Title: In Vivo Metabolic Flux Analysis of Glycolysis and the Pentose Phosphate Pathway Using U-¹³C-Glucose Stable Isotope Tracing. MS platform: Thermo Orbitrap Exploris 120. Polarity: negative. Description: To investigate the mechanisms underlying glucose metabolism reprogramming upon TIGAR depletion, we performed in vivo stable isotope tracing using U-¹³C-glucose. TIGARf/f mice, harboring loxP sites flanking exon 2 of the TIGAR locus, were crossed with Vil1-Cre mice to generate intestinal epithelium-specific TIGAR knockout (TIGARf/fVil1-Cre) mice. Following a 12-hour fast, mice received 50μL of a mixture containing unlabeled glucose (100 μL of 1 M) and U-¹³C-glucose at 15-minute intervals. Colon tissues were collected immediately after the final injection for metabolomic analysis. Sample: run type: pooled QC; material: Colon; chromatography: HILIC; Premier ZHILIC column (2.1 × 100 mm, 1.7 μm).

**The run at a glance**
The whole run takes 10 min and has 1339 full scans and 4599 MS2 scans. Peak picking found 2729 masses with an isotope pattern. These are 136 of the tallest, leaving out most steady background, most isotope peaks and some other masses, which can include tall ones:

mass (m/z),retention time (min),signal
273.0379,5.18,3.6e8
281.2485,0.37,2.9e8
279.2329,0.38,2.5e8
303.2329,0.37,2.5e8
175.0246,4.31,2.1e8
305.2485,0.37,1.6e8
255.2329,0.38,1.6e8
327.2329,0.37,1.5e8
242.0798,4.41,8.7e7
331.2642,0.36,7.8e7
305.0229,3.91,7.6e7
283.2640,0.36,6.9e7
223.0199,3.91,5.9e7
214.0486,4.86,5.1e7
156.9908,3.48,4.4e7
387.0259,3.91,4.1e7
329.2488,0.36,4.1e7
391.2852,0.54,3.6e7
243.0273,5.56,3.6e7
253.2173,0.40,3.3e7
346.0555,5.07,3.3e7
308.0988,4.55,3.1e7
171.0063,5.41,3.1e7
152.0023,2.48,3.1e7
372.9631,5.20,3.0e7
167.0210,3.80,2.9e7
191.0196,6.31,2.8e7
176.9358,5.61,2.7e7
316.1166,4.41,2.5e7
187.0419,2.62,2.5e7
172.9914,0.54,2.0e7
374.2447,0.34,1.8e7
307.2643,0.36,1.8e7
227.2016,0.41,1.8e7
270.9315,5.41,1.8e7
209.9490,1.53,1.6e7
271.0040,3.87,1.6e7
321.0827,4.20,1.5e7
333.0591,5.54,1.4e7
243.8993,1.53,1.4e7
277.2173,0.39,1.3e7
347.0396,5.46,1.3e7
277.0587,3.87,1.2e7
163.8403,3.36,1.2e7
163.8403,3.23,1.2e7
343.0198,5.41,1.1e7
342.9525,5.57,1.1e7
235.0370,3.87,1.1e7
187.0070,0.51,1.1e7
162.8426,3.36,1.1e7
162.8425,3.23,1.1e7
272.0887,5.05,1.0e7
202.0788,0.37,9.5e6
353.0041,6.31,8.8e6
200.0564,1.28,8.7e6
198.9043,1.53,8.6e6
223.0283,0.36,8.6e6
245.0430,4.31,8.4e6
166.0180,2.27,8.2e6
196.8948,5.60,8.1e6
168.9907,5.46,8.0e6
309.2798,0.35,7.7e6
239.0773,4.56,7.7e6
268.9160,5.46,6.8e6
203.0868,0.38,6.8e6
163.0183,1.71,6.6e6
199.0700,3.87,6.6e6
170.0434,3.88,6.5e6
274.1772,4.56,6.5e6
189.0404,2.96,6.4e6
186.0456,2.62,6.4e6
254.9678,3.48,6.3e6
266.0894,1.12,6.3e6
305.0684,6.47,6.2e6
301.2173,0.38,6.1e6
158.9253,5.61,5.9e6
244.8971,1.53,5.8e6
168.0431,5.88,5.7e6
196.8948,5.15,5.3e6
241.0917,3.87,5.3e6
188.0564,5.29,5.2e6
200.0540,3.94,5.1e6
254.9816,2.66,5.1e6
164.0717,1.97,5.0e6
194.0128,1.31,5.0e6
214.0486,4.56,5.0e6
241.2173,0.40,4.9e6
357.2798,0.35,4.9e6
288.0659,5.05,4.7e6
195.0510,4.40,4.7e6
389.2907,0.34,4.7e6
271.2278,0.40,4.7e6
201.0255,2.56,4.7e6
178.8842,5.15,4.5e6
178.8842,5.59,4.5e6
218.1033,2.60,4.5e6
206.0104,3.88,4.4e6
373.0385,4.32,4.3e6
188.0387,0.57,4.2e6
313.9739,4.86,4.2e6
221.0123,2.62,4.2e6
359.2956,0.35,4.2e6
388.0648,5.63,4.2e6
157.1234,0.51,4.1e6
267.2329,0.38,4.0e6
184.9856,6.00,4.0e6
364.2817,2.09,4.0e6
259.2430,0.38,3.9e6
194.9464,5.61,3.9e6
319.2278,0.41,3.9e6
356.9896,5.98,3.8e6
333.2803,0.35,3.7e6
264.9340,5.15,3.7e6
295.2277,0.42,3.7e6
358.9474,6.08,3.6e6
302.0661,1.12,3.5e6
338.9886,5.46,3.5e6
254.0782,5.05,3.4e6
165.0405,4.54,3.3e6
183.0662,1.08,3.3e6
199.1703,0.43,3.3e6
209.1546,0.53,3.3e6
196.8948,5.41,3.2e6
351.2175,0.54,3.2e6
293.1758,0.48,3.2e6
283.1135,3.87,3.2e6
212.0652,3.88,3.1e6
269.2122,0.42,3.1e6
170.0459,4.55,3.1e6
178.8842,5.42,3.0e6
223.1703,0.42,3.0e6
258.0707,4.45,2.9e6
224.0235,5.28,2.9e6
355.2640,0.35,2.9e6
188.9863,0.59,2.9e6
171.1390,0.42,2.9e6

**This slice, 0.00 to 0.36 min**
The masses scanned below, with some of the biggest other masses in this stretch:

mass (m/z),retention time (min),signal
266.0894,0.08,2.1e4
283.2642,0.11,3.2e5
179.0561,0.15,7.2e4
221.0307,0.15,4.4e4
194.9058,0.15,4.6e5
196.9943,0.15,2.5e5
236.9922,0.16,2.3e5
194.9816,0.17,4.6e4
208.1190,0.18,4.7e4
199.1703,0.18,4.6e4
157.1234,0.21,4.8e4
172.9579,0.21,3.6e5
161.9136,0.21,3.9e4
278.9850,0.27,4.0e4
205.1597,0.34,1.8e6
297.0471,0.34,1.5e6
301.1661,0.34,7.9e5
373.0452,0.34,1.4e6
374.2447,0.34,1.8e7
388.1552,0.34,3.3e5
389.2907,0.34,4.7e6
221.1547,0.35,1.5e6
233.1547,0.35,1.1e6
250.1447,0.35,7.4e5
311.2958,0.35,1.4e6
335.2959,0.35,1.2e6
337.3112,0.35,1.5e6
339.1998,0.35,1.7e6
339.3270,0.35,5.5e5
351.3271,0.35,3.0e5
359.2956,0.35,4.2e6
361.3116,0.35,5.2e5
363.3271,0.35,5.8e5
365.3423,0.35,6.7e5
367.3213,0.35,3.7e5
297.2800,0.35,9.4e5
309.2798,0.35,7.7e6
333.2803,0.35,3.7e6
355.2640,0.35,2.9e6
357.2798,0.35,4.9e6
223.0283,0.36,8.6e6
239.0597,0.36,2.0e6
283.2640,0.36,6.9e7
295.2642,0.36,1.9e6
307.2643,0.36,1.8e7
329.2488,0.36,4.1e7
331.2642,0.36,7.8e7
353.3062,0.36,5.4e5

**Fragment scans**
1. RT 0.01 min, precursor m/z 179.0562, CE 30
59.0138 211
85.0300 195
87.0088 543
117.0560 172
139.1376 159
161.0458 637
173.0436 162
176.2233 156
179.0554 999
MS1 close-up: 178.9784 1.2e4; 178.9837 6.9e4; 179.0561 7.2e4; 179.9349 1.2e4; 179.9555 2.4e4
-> Ion formula C6H11O6-; adduct and structure open. Estimated probability 0.98.
Fragment ions: 59.0138: C2H3O2-; 85.0300: C4H5O2- loss of C2H6O4; 87.0088: C3H3O3- loss of C3H8O3; 117.0560: C5H9O3- loss of CH2O3; 161.0458: C6H9O5- loss of H2O; 179.0554: C6H11O6- precursor

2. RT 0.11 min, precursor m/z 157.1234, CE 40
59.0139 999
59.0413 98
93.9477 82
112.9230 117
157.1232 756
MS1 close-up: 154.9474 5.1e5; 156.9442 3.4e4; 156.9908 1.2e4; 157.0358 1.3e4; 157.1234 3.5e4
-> Likely formula C9H18O2 ([M-H]-, ion C9H17O2-). Estimated probability 0.85. The spectrum may be mixed.
Fragment ions: 59.0139: C2H3O2- loss of C7H14; 157.1232: C9H17O2- precursor
Possible structures for C9H18O2 [M-H]- (probability): Heptyl acetate, CCCCCCCOC(C)=O 28%; something else 72%

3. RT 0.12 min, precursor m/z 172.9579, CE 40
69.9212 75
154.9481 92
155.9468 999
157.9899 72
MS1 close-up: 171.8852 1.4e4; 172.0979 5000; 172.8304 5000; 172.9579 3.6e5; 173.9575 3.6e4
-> Reads as inorganic or metal-containing ion. Estimated probability 0.65.

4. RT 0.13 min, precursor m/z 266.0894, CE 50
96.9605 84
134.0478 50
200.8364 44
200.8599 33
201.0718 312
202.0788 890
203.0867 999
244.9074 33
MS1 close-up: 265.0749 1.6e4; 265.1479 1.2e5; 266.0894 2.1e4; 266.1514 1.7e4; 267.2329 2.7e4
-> Ion formula probably C10H12N5O4-. Some main peaks are unassigned, so the spectrum may be mixed. The spectrum may be mixed.

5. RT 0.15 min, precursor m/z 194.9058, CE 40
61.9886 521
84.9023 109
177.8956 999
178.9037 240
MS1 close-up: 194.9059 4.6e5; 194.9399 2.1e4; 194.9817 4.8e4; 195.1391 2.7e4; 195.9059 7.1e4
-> Reads as inorganic or metal-containing ion. Estimated probability 0.80.

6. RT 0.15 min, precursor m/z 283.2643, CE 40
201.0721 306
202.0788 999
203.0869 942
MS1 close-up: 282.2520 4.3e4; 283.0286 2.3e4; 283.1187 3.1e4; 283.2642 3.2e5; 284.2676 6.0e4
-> Ion formula C18H35O2-; adduct and structure open. Some main peaks are unassigned, so the spectrum may be mixed.

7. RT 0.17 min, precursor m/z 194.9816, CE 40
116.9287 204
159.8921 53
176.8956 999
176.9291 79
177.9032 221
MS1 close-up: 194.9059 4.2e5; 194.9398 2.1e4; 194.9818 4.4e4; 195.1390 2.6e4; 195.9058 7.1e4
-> Reads as inorganic or metal-containing ion. Estimated probability 0.80. The spectrum may be mixed.

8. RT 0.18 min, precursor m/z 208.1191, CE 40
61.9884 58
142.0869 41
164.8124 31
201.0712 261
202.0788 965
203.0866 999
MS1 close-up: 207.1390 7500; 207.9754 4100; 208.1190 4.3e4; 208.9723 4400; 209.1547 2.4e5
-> Ion formula probably C8H18NO5-. Some main peaks are unassigned, so the spectrum may be mixed.

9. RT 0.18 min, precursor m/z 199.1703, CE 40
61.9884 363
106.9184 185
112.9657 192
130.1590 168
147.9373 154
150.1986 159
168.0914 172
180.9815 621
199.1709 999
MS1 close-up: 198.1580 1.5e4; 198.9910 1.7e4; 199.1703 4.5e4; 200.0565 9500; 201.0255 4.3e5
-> Ion formula probably C12H23O2-. Some main peaks are unassigned, so the spectrum may be mixed. The spectrum may be mixed.

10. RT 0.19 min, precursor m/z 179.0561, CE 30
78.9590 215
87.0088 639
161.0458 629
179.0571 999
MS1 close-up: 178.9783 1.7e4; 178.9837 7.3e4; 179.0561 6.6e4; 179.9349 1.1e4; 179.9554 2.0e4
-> Ion formula C6H11O6-; adduct and structure open. Estimated probability 1.00.
Fragment ions: 87.0088: C3H3O3- loss of C3H8O3; 161.0458: C6H9O5- loss of H2O; 179.0571: C6H11O6- precursor

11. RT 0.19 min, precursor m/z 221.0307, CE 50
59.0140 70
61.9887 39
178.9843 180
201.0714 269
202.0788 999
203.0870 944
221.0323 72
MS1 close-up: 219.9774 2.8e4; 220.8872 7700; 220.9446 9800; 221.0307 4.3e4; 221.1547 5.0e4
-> Low-mass fragments fit 59.0140 C2H3O2-. No formula scored well. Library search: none. The spectrum may be mixed.

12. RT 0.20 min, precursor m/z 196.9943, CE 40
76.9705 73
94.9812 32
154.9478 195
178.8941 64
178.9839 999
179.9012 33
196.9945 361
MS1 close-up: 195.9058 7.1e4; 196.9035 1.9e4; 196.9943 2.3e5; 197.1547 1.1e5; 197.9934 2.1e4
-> Reads as inorganic or metal-containing ion. Estimated probability 0.80.

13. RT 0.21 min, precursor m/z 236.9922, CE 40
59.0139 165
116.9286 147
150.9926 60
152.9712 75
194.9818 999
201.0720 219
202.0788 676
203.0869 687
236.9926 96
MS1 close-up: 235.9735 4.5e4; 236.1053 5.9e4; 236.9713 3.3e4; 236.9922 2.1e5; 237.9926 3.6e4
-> Neutral losses: C2H2O to 194.9818. Low-mass fragments fit 59.0139 C2H3O2-. No formula scored well. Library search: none.

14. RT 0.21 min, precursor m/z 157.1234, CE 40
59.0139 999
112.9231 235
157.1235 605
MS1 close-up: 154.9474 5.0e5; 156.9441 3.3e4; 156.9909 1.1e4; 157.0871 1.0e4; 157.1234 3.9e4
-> Likely formula C9H18O2 ([M-H]-, ion C9H17O2-). Estimated probability 0.98.
Fragment ions: 59.0139: C2H3O2- loss of C7H14; 157.1235: C9H17O2- precursor
Possible structures for C9H18O2 [M-H]- (probability): 3-ethyl-3,4-dimethylpentanoic acid, CCC(C)(CC(=O)O)C(C)C 4%; 3,5,5-trimethyl-hexanoic acid, CC(CC(=O)O)CC(C)(C)C 4%; Heptyl acetate, CCCCCCCOC(C)=O 4%; something else 88%

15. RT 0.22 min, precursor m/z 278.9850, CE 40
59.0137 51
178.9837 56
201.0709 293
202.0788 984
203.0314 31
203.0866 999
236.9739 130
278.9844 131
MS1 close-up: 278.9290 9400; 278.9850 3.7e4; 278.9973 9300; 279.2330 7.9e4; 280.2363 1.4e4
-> Low-mass fragments fit 59.0137 C2H3O2-. No formula scored well. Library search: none. The spectrum may be mixed.

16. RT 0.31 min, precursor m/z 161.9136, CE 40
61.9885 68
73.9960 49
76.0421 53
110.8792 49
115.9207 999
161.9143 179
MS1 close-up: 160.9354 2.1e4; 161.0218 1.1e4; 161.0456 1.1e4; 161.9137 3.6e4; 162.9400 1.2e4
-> Reads as inorganic or metal-containing ion. Estimated probability 0.65.

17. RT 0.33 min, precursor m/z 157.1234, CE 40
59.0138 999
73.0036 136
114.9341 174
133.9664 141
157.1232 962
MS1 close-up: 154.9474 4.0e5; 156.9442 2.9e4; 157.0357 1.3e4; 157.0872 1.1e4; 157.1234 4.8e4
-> Likely formula C9H18O2 ([M-H]-, ion C9H17O2-). Estimated probability 0.93.
Fragment ions: 59.0138: C2H3O2- loss of C7H14; 157.1232: C9H17O2- precursor
Possible structures for C9H18O2 [M-H]- (probability): Heptyl acetate, CCCCCCCOC(C)=O 28%; something else 72%

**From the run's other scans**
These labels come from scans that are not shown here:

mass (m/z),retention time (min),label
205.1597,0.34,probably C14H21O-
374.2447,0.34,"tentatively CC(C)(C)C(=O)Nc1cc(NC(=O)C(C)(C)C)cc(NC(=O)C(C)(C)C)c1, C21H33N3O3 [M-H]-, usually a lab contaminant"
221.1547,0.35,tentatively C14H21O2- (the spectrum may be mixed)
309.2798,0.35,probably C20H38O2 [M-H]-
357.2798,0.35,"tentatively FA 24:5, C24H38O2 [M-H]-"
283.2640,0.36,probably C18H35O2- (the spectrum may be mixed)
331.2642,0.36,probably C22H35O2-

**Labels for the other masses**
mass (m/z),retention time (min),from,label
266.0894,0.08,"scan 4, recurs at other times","tentatively C10H12N5O4- (the spectrum may be mixed) (perhaps background, or a peak's tail)"
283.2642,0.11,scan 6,probably C18H35O2- (the spectrum may be mixed)
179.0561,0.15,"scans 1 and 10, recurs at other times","C6H11O6- (perhaps background, or a peak's tail)"
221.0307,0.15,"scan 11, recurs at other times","unassigned (perhaps background, or a peak's tail)"
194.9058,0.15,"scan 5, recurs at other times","probably an inorganic or metal-containing ion (perhaps background, or a peak's tail)"
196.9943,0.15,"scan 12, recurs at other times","probably an inorganic or metal-containing ion (perhaps background, or a peak's tail)"
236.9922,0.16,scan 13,unassigned
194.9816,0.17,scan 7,probably an inorganic or metal-containing ion
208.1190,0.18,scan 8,tentatively C8H18NO5- (the spectrum may be mixed)
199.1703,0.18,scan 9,tentatively C12H23O2- (the spectrum may be mixed)
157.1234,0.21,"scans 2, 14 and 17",probably C9H18O2 [M-H]- (the spectrum may be mixed)
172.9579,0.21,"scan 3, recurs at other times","probably an inorganic or metal-containing ion (perhaps background, or a peak's tail)"
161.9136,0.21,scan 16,probably an inorganic or metal-containing ion
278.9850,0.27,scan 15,unassigned
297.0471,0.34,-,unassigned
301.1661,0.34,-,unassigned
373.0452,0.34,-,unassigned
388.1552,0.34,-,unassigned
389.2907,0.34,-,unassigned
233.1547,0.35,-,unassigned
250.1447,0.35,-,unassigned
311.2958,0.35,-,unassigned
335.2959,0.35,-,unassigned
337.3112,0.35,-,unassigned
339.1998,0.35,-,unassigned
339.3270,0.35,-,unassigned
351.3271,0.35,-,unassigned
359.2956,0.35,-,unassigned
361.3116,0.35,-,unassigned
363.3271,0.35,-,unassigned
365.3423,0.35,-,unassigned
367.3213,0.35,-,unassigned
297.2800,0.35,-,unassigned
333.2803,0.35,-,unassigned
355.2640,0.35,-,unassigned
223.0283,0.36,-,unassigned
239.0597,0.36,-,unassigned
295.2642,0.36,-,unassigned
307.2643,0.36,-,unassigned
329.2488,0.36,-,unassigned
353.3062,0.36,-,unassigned